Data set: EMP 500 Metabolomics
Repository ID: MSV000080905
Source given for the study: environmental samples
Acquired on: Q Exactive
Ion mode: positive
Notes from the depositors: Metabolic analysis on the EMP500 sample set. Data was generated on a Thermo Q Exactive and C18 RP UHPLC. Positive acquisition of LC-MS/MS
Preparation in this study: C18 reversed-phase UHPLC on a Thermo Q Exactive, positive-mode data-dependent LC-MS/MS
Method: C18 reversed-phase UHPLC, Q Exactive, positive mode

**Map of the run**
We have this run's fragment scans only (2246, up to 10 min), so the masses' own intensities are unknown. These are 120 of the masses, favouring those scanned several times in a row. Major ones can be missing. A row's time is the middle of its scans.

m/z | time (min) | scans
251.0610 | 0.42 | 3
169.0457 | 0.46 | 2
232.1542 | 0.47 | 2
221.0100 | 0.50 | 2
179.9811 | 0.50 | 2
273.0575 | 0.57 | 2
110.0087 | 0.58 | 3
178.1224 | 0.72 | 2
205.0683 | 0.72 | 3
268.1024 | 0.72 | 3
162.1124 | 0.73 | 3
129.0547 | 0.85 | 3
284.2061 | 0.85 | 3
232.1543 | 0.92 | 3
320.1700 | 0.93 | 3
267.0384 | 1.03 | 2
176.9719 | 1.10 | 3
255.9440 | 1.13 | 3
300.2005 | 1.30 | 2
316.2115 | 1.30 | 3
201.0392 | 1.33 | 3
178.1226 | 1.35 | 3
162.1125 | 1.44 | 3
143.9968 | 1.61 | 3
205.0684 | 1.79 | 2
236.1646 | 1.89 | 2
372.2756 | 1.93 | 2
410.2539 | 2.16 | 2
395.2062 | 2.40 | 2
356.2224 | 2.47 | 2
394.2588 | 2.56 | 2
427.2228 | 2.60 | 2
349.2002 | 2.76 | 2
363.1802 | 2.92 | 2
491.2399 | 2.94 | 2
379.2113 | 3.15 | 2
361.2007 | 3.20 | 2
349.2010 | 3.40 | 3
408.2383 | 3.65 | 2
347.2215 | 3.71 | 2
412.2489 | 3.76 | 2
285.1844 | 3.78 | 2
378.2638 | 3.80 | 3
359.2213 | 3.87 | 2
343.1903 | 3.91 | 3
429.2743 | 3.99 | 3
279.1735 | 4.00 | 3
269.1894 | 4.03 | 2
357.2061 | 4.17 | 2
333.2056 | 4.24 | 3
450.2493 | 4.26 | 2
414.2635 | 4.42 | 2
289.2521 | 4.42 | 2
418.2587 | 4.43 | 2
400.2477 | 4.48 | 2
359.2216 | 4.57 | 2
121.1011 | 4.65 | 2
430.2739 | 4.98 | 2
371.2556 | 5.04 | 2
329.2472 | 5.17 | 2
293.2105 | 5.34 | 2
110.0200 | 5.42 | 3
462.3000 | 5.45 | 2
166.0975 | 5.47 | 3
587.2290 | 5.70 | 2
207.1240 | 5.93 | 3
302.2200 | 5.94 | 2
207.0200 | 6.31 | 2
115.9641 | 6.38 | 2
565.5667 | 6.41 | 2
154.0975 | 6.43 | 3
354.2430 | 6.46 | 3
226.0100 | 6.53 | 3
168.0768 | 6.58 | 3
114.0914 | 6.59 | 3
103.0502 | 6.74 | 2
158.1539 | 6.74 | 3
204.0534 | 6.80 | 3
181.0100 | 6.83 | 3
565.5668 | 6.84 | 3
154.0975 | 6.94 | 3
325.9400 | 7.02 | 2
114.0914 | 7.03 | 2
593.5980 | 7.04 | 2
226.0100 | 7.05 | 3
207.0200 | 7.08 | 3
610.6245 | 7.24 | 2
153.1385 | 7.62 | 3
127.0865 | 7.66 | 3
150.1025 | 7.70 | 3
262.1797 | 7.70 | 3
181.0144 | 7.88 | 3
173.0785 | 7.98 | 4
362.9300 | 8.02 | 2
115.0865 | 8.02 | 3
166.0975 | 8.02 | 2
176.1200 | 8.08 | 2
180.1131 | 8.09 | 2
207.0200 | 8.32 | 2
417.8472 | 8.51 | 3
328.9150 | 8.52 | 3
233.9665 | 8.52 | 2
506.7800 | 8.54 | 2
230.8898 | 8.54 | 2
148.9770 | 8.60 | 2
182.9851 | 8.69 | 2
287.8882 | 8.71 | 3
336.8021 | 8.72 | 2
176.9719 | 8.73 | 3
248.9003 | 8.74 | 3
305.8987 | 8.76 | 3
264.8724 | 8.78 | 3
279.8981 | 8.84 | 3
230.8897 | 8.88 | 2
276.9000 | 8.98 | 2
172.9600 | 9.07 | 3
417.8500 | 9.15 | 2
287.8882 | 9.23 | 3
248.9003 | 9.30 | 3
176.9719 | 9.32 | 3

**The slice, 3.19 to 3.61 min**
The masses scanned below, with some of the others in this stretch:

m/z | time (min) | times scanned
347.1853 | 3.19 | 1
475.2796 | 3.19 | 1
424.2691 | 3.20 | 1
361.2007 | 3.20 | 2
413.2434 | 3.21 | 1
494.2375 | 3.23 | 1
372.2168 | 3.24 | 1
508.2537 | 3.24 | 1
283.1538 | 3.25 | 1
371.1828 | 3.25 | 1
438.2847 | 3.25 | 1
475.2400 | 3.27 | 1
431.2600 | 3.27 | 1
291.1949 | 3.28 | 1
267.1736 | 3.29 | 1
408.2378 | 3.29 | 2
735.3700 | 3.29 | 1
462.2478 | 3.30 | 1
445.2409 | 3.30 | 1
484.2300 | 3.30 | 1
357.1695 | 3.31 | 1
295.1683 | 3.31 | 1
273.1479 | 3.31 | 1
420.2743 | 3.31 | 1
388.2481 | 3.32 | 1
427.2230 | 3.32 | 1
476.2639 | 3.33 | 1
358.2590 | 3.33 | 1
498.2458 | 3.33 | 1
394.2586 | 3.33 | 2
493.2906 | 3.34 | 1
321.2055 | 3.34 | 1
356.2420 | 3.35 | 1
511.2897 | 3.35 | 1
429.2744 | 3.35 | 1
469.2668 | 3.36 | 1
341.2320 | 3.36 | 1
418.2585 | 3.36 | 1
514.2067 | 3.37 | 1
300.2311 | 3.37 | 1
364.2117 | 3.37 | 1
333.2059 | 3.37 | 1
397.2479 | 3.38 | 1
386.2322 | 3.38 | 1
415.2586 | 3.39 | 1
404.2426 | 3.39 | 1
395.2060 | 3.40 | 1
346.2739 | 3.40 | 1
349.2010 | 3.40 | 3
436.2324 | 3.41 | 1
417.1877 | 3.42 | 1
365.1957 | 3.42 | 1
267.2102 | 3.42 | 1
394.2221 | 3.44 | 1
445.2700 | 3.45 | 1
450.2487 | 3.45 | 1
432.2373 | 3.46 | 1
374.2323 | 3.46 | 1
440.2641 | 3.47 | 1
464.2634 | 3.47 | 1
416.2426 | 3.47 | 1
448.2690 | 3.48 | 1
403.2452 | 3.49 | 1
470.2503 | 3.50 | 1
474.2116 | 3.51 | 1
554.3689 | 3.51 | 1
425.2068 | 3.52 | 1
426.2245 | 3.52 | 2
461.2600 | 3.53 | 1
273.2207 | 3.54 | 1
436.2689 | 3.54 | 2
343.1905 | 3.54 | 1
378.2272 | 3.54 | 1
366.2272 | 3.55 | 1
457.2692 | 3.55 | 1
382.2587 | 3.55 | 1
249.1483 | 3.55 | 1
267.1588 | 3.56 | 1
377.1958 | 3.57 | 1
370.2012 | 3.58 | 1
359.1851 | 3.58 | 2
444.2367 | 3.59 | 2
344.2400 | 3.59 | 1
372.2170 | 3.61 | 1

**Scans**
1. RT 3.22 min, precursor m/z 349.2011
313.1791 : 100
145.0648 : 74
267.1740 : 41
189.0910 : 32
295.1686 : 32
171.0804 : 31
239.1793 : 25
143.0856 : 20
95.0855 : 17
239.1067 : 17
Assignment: The ion is C20H29O5+.
Assigned peaks: m/z 95.0855 C7H11+; m/z 143.0856 C11H11+; m/z 145.0648 C10H9O+; m/z 171.0804 C12H11O+; m/z 189.0910 C12H13O2+; m/z 239.1793 C18H23+; m/z 267.1740 C19H23O+; m/z 295.1686 C20H23O2+; m/z 313.1791 C20H25O3+

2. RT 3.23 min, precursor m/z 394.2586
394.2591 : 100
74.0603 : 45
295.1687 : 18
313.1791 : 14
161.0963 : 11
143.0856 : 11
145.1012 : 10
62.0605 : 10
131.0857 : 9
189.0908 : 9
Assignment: Ion formula probably C22H36NO5+.
Assigned peaks: m/z 62.0605 C2H8NO+; m/z 74.0603 C3H8NO+; m/z 143.0856 C11H11+; m/z 161.0963 C11H13O+; m/z 189.0908 C12H13O2+; m/z 295.1687 C20H23O2+; m/z 313.1791 C20H25O3+; m/z 394.2591 C22H36NO5+ (precursor)

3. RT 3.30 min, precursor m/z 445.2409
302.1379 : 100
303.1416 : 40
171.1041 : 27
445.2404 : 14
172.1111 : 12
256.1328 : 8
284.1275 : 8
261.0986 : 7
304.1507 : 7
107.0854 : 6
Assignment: Ion formula probably C22H37O9+. This scan alone may not settle the call.

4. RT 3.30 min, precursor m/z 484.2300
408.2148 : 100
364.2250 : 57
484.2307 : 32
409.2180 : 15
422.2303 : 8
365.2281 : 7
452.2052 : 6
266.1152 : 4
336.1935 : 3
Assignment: Ion C25H35NNaO7+, likely [M+Na]+ of C25H35NO7; structure open.
Assigned peaks: m/z 364.2250 C22H31NNaO2+; m/z 408.2148 C23H31NNaO4+; m/z 422.2303 C24H33NNaO4+; m/z 452.2052 C24H31NNaO6+; m/z 484.2307 C25H35NNaO7+ (precursor)

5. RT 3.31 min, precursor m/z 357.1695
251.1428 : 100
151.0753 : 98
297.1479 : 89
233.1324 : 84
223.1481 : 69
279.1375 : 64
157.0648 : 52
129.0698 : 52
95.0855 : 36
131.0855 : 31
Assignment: The ion is C21H25O5+.
Assigned peaks: m/z 95.0855 C7H11+; m/z 129.0698 C10H9+; m/z 151.0753 C9H11O2+; m/z 157.0648 C11H9O+; m/z 223.1481 C17H19+; m/z 233.1324 C18H17+; m/z 251.1428 C18H19O+; m/z 279.1375 C19H19O2+; m/z 297.1479 C19H21O3+

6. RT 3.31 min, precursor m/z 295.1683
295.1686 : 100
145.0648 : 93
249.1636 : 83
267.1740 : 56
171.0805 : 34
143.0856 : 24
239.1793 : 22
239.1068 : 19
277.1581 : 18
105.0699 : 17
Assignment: The ion is C20H23O2+.
Assigned peaks: m/z 105.0699 C8H9+; m/z 143.0856 C11H11+; m/z 145.0648 C10H9O+; m/z 171.0805 C12H11O+; m/z 239.1068 C16H15O2+; m/z 239.1793 C18H23+; m/z 249.1636 C19H21+; m/z 267.1740 C19H23O+; m/z 277.1581 C20H21O+; m/z 295.1686 C20H23O2+ (precursor)

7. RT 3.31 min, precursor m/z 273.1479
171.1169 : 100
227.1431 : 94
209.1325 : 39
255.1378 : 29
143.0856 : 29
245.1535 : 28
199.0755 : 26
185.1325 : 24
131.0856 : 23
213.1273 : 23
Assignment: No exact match. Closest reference: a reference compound, C=C1C(=O)OC2C1CCC(C)C(CCC(=O)O)C2(C)O ([M+H-2H2O]+ 247.1329), shifted by +26.0157 (+C2H2). That gives C17H21O3+. Treat the relationship as a lead only.
Assigned peaks: m/z 143.0856 C11H11+; m/z 171.1169 C13H15+; m/z 185.1325 C14H17+; m/z 199.0755 C13H11O2+; m/z 209.1325 C16H17+; m/z 213.1273 C15H17O+; m/z 227.1431 C16H19O+; m/z 245.1535 C16H21O2+; m/z 255.1378 C17H19O2+

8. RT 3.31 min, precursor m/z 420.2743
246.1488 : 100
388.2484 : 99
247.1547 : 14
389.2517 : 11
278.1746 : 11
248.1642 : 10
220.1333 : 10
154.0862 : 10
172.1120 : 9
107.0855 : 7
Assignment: Ion formula probably C24H38NO5+. Likely class: Prenol lipids.
Assigned peaks: m/z 107.0855 C8H11+; m/z 154.0862 C8H12NO2+; m/z 172.1120 C12H14N+; m/z 220.1333 C13H18NO2+; m/z 246.1488 C15H20NO2+; m/z 248.1642 C15H22NO2+; m/z 278.1746 C16H24NO3+; m/z 388.2484 C23H34NO4+

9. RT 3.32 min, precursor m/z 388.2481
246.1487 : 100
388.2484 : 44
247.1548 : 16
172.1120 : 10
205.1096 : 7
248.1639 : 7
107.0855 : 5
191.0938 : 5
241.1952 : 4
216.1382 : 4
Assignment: Ion formula probably C23H34NO4+.
Assigned peaks: m/z 107.0855 C8H11+; m/z 172.1120 C12H14N+; m/z 246.1487 C15H20NO2+; m/z 248.1639 C15H22NO2+; m/z 388.2484 C23H34NO4+ (precursor)

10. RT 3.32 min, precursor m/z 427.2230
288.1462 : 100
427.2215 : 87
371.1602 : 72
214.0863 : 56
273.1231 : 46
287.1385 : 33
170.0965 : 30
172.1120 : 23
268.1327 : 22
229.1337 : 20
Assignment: Ion C24H31N2O5+, likely [M+H]+ of C24H30N2O5; structure open.
Assigned peaks: m/z 170.0965 C12H12N+; m/z 172.1120 C12H14N+; m/z 214.0863 C13H12NO2+; m/z 229.1337 C14H17N2O+; m/z 268.1327 C17H18NO2+; m/z 273.1231 C15H17N2O3+; m/z 287.1385 C16H19N2O3+; m/z 288.1462 C16H20N2O3+•; m/z 371.1602 C20H23N2O5+; m/z 427.2215 C24H31N2O5+ (precursor)

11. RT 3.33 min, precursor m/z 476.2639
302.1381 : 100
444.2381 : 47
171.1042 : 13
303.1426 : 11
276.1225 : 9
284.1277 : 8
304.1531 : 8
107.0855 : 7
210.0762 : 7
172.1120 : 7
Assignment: Ion formula probably C26H38NO7+.
Assigned peaks: m/z 107.0855 C8H11+; m/z 171.1042 C12H13N+•; m/z 172.1120 C12H14N+; m/z 210.0762 C10H12NO4+; m/z 276.1225 C15H18NO4+; m/z 284.1277 C17H18NO3+; m/z 302.1381 C17H20NO4+; m/z 304.1531 C17H22NO4+; m/z 444.2381 C25H34NO6+

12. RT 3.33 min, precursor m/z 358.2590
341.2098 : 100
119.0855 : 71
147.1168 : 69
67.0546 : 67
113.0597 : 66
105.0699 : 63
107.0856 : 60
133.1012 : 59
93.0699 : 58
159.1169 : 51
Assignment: Ion C19H36NO5+, likely [M+NH4]+ of C19H32O5; structure open.
Assigned peaks: m/z 67.0546 C5H7+; m/z 93.0699 C7H9+; m/z 105.0699 C8H9+; m/z 107.0856 C8H11+; m/z 113.0597 C6H9O2+; m/z 119.0855 C9H11+; m/z 133.1012 C10H13+; m/z 147.1168 C11H15+; m/z 159.1169 C12H15+

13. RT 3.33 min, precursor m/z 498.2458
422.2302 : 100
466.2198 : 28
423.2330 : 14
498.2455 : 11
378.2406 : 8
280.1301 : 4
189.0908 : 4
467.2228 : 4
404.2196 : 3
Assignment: Ion C26H37NNaO7+, likely [M+Na]+ of C26H37NO7; structure open.
Assigned peaks: m/z 378.2406 C23H33NNaO2+; m/z 422.2302 C24H33NNaO4+; m/z 466.2198 C25H33NNaO6+; m/z 498.2455 C26H37NNaO7+ (precursor)

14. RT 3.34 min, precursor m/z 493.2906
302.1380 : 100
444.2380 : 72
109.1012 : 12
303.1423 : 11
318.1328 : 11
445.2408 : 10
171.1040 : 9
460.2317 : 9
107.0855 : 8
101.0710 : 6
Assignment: Appears at about the same time as scan 13, and the two masses fit one molecule, C26H37NO7, as [M+Na]+ there and [M+NH4]+ here. The ion is then C26H41N2O7+.
Assigned peaks: m/z 101.0710 C4H9N2O+; m/z 107.0855 C8H11+; m/z 109.1012 C8H13+; m/z 302.1380 C17H20NO4+; m/z 318.1328 C17H20NO5+; m/z 444.2380 C25H34NO6+

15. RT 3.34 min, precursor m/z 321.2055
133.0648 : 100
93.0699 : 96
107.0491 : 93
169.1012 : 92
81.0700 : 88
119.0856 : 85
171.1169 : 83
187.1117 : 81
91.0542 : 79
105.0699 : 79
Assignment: Ion C19H29O4+, likely [M+H]+ of C19H28O4; structure open.
Assigned peaks: m/z 81.0700 C6H9+; m/z 91.0542 C7H7+; m/z 93.0699 C7H9+; m/z 105.0699 C8H9+; m/z 107.0491 C7H7O+; m/z 119.0856 C9H11+; m/z 133.0648 C9H9O+; m/z 169.1012 C13H13+; m/z 171.1169 C13H15+; m/z 187.1117 C13H15O+

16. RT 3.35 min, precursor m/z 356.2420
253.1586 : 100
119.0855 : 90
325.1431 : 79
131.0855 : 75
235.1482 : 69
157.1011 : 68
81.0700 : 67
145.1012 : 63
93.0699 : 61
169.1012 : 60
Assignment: The ion is C19H34NO5+. This scan alone may not settle the call.
Assigned peaks: m/z 81.0700 C6H9+; m/z 93.0699 C7H9+; m/z 119.0855 C9H11+; m/z 157.1011 C12H13+; m/z 169.1012 C13H13+; m/z 253.1586 C18H21O+

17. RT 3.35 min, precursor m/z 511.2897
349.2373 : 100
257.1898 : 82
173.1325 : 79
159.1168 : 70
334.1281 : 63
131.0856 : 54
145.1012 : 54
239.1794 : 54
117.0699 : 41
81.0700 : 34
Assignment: Tentatively the lipid MGMG 18:5 (C27H42O9, [M+H]+).
Assigned peaks: m/z 81.0700 C6H9+; m/z 117.0699 C9H9+; m/z 159.1168 C12H15+; m/z 173.1325 C13H17+; m/z 239.1794 C18H23+; m/z 257.1898 C18H25O+; m/z 349.2373 C21H33O4+

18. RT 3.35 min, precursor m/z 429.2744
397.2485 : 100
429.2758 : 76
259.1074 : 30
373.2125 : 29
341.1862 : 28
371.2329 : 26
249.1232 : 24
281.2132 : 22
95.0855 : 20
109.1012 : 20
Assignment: Ion C25H37N2O4+, likely [M+H]+ of C25H36N2O4; structure open.
Assigned peaks: m/z 95.0855 C7H11+; m/z 109.1012 C8H13+; m/z 249.1232 C13H17N2O3+; m/z 259.1074 C14H15N2O3+; m/z 281.2132 C20H27N+•; m/z 341.1862 C20H25N2O3+; m/z 371.2329 C22H31N2O3+; m/z 373.2125 C21H29N2O4+; m/z 397.2485 C24H33N2O3+; m/z 429.2758 C25H37N2O4+ (precursor)

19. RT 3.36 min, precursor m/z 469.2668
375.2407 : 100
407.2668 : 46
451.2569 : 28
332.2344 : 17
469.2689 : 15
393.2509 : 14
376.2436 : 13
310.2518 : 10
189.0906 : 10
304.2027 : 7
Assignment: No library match. Tentative formulas, best first: C25H38N2NaO5+ 0.11. Losses from the precursor: H2O to 451.2569.

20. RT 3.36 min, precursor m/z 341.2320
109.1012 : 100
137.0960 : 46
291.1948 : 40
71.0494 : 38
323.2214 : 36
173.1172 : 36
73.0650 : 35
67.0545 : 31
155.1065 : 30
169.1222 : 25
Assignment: Appears at about the same time as scan 12, and together they fit one molecule, C19H32O5, as [M+NH4]+ there and [M+H]+ here. So this ion is probably C19H33O5+.
Assigned peaks: m/z 67.0545 C5H7+; m/z 71.0494 C4H7O+; m/z 73.0650 C4H9O+; m/z 109.1012 C8H13+; m/z 137.0960 C9H13O+; m/z 155.1065 C9H15O2+; m/z 169.1222 C10H17O2+; m/z 173.1172 C9H17O3+; m/z 291.1948 C18H27O3+; m/z 323.2214 C19H31O4+

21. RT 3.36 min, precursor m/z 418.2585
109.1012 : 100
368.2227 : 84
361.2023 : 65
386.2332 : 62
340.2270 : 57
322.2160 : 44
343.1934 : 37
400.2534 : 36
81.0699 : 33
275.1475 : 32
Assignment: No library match. Tentative formulas, best first: C24H36NO5+ 0.57. Assuming C24H36NO5+: assigned product ions: 386.2332 C23H32NO4+, 368.2227 C23H30NO3+, 361.2023 C21H29O5+, 340.2270 C22H30NO2+, 322.2160 C22H28NO+, 109.1012 C8H13+, 81.0699 C6H9+. Losses from the precursor: CH4O to 386.2332.

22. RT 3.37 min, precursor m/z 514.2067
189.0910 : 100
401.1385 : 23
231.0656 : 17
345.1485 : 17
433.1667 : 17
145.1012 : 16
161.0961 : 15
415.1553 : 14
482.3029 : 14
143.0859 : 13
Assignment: Ion C27H32NO9+, likely [M+NH4]+ of C27H28O9; structure open.
Assigned peaks: m/z 143.0859 C11H11+; m/z 161.0961 C11H13O+; m/z 189.0910 C12H13O2+; m/z 231.0656 C13H11O4+; m/z 345.1485 C23H21O3+; m/z 401.1385 C25H21O5+; m/z 415.1553 C26H23O5+

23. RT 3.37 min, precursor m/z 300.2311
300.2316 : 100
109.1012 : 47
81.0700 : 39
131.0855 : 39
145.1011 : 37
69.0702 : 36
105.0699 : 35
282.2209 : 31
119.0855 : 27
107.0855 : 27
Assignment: The ion is C20H30NO+.
Assigned peaks: m/z 69.0702 C5H9+; m/z 81.0700 C6H9+; m/z 105.0699 C8H9+; m/z 107.0855 C8H11+; m/z 109.1012 C8H13+; m/z 119.0855 C9H11+; m/z 282.2209 C20H28N+; m/z 300.2316 C20H30NO+ (precursor)

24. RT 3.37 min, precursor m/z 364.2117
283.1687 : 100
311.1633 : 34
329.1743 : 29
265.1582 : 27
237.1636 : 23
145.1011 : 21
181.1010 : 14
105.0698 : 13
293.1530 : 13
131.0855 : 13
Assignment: Ion C20H30NO5+, likely [M+NH4]+ of C20H26O5; structure open.
Assigned peaks: m/z 105.0698 C8H9+; m/z 181.1010 C14H13+; m/z 237.1636 C18H21+; m/z 265.1582 C19H21O+; m/z 283.1687 C19H23O2+; m/z 293.1530 C20H21O2+; m/z 311.1633 C20H23O3+; m/z 329.1743 C20H25O4+

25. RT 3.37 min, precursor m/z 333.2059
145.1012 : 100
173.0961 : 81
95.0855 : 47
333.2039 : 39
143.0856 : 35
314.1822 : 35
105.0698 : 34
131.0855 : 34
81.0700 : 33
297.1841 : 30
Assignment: The ion is C20H29O4+.
Assigned peaks: m/z 81.0700 C6H9+; m/z 95.0855 C7H11+; m/z 105.0698 C8H9+; m/z 143.0856 C11H11+; m/z 173.0961 C12H13O+; m/z 297.1841 C20H25O2+; m/z 333.2039 C20H29O4+ (precursor)

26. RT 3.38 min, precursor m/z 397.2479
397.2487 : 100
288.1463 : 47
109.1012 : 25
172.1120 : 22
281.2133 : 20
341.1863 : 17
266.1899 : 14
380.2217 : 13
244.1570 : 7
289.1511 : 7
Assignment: The ion is C24H33N2O3+. This ion alone may not settle the call.
Assigned peaks: m/z 109.1012 C8H13+; m/z 172.1120 C12H14N+; m/z 244.1570 C15H20N2O+•; m/z 266.1899 C19H24N+; m/z 281.2133 C20H27N+•; m/z 288.1463 C16H20N2O3+•; m/z 341.1863 C20H25N2O3+; m/z 380.2217 C24H30NO3+; m/z 397.2487 C24H33N2O3+ (precursor)

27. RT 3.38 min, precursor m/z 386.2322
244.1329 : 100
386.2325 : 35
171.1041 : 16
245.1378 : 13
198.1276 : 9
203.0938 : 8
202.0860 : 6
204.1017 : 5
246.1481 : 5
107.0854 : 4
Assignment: The ion is C23H32NO4+.
Assigned peaks: m/z 171.1041 C12H13N+•; m/z 198.1276 C14H16N+; m/z 202.0860 C12H12NO2+; m/z 204.1017 C12H14NO2+; m/z 244.1329 C15H18NO2+; m/z 246.1481 C15H20NO2+; m/z 386.2325 C23H32NO4+ (precursor)

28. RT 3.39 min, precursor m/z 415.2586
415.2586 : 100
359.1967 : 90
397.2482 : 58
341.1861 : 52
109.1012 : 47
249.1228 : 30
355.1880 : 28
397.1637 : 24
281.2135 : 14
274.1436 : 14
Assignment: Ion C24H35N2O4+, likely [M+H]+ of C24H34N2O4; structure open.
Assigned peaks: m/z 109.1012 C8H13+; m/z 249.1228 C13H17N2O3+; m/z 274.1436 C16H20NO3+; m/z 281.2135 C20H27N+•; m/z 341.1861 C20H25N2O3+; m/z 359.1967 C20H27N2O4+; m/z 397.2482 C24H33N2O3+; m/z 415.2586 C24H35N2O4+ (precursor)

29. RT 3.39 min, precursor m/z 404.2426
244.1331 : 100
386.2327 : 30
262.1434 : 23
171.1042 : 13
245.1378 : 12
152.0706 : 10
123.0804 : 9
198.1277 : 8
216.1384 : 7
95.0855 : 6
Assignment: Ion C23H34NO5+, likely [M+H]+ of C23H33NO5; structure open.
Assigned peaks: m/z 95.0855 C7H11+; m/z 123.0804 C8H11O+; m/z 152.0706 C8H10NO2+; m/z 171.1042 C12H13N+•; m/z 198.1277 C14H16N+; m/z 216.1384 C14H18NO+; m/z 244.1331 C15H18NO2+; m/z 262.1434 C15H20NO3+; m/z 386.2327 C23H32NO4+

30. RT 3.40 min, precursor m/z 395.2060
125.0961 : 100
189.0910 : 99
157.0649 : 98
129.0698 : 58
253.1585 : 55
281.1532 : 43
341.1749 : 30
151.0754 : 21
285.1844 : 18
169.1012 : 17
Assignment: Ion formula probably C21H31O7+. This ion alone may not settle the call.
Assigned peaks: m/z 125.0961 C8H13O+; m/z 129.0698 C10H9+; m/z 151.0754 C9H11O2+; m/z 157.0649 C11H9O+; m/z 169.1012 C13H13+; m/z 189.0910 C12H13O2+; m/z 253.1585 C18H21O+; m/z 281.1532 C19H21O2+; m/z 285.1844 C19H25O2+; m/z 341.1749 C21H25O4+

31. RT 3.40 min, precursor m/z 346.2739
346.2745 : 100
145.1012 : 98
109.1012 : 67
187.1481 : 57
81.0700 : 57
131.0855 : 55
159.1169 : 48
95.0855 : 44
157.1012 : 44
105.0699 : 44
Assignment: Ion C22H36NO2+, likely [M+H]+ of C22H35NO2; structure open.
Ranked candidates for C22H35NO2 [M+H]+: Himbacine, CC1OC(=O)C2CC3CCCCC3C(C=CC3CCCC(C)N3C)C12 (12%); C=C(C1C2CCCCC2CC2C(=O)OC(C)C21)C1CCCC(C)N1C (6%); none of these (82%)
Assigned peaks: m/z 81.0700 C6H9+; m/z 95.0855 C7H11+; m/z 105.0699 C8H9+; m/z 109.1012 C8H13+; m/z 157.1012 C12H13+; m/z 159.1169 C12H15+; m/z 187.1481 C14H19+; m/z 346.2745 C22H36NO2+ (precursor)

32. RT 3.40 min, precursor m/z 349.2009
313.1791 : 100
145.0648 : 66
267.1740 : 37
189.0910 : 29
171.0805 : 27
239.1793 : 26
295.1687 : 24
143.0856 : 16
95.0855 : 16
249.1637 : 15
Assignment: The ion is C20H29O5+.
Assigned peaks: m/z 95.0855 C7H11+; m/z 143.0856 C11H11+; m/z 145.0648 C10H9O+; m/z 171.0805 C12H11O+; m/z 189.0910 C12H13O2+; m/z 239.1793 C18H23+; m/z 249.1637 C19H21+; m/z 267.1740 C19H23O+; m/z 295.1687 C20H23O2+; m/z 313.1791 C20H25O3+

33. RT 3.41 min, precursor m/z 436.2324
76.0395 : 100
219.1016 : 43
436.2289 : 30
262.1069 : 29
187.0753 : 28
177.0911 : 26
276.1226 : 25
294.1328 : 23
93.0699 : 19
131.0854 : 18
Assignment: Ion formula probably C23H34NO7+.
Assigned peaks: m/z 76.0395 C2H6NO2+; m/z 93.0699 C7H9+; m/z 177.0911 C11H13O2+; m/z 187.0753 C12H11O2+; m/z 219.1016 C13H15O3+; m/z 262.1069 C14H16NO4+; m/z 276.1226 C15H18NO4+; m/z 294.1328 C15H20NO5+; m/z 436.2289 C23H34NO7+ (precursor)

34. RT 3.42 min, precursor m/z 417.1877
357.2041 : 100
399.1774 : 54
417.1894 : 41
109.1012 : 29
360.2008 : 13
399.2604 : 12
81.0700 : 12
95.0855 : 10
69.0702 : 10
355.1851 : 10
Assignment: Ion formula probably C21H30NaO7+.
Assigned peaks: m/z 69.0702 C5H9+; m/z 81.0700 C6H9+; m/z 95.0855 C7H11+; m/z 109.1012 C8H13+; m/z 399.1774 C21H28NaO6+; m/z 417.1894 C21H30NaO7+ (precursor)

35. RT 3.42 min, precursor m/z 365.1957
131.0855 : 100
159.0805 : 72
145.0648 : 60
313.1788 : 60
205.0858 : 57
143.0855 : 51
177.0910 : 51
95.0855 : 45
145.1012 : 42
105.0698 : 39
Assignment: Ion C20H29O6+, likely [M+H]+ of C20H28O6; structure open.
Assigned peaks: m/z 95.0855 C7H11+; m/z 105.0698 C8H9+; m/z 143.0855 C11H11+; m/z 145.0648 C10H9O+; m/z 159.0805 C11H11O+; m/z 177.0910 C11H13O2+; m/z 205.0858 C12H13O3+

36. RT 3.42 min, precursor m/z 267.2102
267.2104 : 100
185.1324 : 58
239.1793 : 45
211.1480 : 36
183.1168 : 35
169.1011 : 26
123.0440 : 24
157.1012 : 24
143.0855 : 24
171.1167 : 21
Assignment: The ion is C20H27+.
Assigned peaks: m/z 143.0855 C11H11+; m/z 157.1012 C12H13+; m/z 169.1011 C13H13+; m/z 171.1167 C13H15+; m/z 183.1168 C14H15+; m/z 185.1324 C14H17+; m/z 211.1480 C16H19+; m/z 239.1793 C18H23+; m/z 267.2104 C20H27+ (precursor)

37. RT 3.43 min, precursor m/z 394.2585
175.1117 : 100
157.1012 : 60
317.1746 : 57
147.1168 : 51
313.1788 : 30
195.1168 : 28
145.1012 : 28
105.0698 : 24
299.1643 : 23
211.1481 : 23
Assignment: Ion C22H36NO5+, likely [M+NH4]+ of C22H32O5; structure open.
Assigned peaks: m/z 105.0698 C8H9+; m/z 147.1168 C11H15+; m/z 157.1012 C12H13+; m/z 175.1117 C12H15O+; m/z 195.1168 C15H15+; m/z 211.1481 C16H19+; m/z 299.1643 C19H23O3+; m/z 313.1788 C20H25O3+; m/z 317.1746 C19H25O4+

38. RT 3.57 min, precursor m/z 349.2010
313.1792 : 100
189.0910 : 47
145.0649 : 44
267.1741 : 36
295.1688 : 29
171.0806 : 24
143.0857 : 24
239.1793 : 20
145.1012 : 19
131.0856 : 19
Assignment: Ion C20H29O5+, likely [M+H]+ of C20H28O5; structure open.
Assigned peaks: m/z 143.0857 C11H11+; m/z 145.0649 C10H9O+; m/z 171.0806 C12H11O+; m/z 189.0910 C12H13O2+; m/z 239.1793 C18H23+; m/z 267.1741 C19H23O+; m/z 295.1688 C20H23O2+; m/z 313.1792 C20H25O3+

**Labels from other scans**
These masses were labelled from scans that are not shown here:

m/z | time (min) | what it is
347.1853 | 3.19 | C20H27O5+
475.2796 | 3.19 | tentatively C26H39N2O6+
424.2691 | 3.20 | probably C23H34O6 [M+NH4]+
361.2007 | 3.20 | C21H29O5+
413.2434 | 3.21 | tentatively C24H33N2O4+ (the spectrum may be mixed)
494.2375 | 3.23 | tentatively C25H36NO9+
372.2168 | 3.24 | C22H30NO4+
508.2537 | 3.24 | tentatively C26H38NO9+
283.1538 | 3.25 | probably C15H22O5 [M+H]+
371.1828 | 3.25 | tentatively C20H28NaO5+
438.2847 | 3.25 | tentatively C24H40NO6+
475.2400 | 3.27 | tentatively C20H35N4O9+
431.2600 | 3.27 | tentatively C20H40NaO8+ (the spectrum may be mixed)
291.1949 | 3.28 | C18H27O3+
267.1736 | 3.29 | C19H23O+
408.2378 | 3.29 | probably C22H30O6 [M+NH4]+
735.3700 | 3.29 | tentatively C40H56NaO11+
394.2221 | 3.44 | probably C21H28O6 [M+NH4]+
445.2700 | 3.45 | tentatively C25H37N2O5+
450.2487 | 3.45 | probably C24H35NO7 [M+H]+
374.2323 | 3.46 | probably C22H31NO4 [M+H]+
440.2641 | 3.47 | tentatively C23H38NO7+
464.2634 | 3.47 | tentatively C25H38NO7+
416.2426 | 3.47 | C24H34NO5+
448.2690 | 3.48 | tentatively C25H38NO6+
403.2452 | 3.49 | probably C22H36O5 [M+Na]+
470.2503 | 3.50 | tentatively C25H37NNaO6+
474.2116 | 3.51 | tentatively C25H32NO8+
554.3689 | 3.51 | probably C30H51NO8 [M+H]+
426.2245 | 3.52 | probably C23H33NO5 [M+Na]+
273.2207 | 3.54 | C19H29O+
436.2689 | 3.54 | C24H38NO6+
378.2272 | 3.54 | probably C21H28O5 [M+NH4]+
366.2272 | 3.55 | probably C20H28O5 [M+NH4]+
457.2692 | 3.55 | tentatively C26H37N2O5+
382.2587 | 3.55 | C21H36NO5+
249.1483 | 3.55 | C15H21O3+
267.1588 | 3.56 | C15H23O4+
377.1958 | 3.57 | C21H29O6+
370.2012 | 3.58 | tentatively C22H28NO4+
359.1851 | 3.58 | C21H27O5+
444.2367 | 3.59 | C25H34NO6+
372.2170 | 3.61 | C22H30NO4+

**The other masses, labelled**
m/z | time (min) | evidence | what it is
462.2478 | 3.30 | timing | probably [M+H]+ of the molecule that gives 484.2300 (C25H35NO7)
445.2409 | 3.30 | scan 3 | tentatively C22H37O9+
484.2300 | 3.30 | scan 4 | probably C25H35NO7 [M+Na]+
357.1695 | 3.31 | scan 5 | C21H25O5+
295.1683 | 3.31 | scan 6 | C20H23O2+
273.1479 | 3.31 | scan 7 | C17H21O3+
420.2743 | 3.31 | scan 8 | tentatively C24H38NO5+
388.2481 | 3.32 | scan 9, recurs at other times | tentatively C23H34NO4+ (perhaps background, or a peak's tail)
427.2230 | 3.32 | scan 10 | probably C24H30N2O5 [M+H]+
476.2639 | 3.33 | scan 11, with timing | probably [M+H]+ of the molecule that gives 493.2906 (C26H37NO7)
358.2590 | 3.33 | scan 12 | probably C19H32O5 [M+NH4]+
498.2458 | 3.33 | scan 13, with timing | probably [M+Na]+ of the molecule that gives 493.2906 (C26H37NO7)
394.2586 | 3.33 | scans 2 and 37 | probably C22H32O5 [M+NH4]+
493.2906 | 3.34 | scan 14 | probably C26H37NO7 [M+NH4]+
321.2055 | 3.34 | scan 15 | probably C19H28O4 [M+H]+
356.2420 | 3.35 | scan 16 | probably C19H34NO5+
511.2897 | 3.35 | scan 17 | tentatively MGMG 18:5, C27H42O9 [M+H]+
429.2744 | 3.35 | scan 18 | probably C25H36N2O4 [M+H]+
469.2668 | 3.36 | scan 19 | unknown
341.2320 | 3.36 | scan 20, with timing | probably [M+H]+ of the molecule that gives 358.2590 (C19H32O5)
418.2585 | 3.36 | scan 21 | unknown
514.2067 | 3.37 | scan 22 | probably C27H28O9 [M+NH4]+
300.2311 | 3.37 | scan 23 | C20H30NO+
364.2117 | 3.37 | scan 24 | probably C20H26O5 [M+NH4]+
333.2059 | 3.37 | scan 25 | C20H29O4+
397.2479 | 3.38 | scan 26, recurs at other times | probably C24H33N2O3+ (perhaps background, or a peak's tail)
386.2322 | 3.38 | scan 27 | C23H32NO4+
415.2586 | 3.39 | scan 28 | probably C24H34N2O4 [M+H]+
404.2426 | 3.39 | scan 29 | probably C23H33NO5 [M+H]+
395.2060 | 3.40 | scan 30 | tentatively C21H31O7+
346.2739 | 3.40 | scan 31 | probably C22H35NO2 [M+H]+
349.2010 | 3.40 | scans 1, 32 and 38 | probably C20H28O5 [M+H]+
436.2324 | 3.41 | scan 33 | tentatively C23H34NO7+
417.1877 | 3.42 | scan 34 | tentatively C21H30NaO7+
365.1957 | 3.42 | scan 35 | probably C20H28O6 [M+H]+
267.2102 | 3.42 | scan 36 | C20H27+
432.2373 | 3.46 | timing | probably [M+H-H2O]+ of the molecule that gives 450.2487 (C24H35NO7)
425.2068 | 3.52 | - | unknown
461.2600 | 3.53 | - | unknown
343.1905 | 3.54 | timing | probably [M+H-H2O]+ of the molecule that gives 378.2272 (C21H28O5)
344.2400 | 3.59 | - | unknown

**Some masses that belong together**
- At 3.30 min, 2 masses probably come from one molecule, C25H35NO7: 484.2300 [M+Na]+ and 462.2478 [M+H]+.
- At 3.33 min, 2 masses probably come from one molecule, C19H32O5: 358.2590 [M+NH4]+ and 341.2320 [M+H]+.
- At 3.34 min, 3 masses probably come from one molecule, C26H37NO7: 493.2906 [M+NH4]+, 476.2639 [M+H]+ and 498.2458 [M+Na]+.
- At 3.45 min, 2 masses probably come from one molecule, C24H35NO7: 450.2487 [M+H]+ and 432.2373 [M+H-H2O]+.
- At 3.54 min, 2 masses probably come from one molecule, C21H28O5: 378.2272 [M+NH4]+ and 343.1905 [M+H-H2O]+.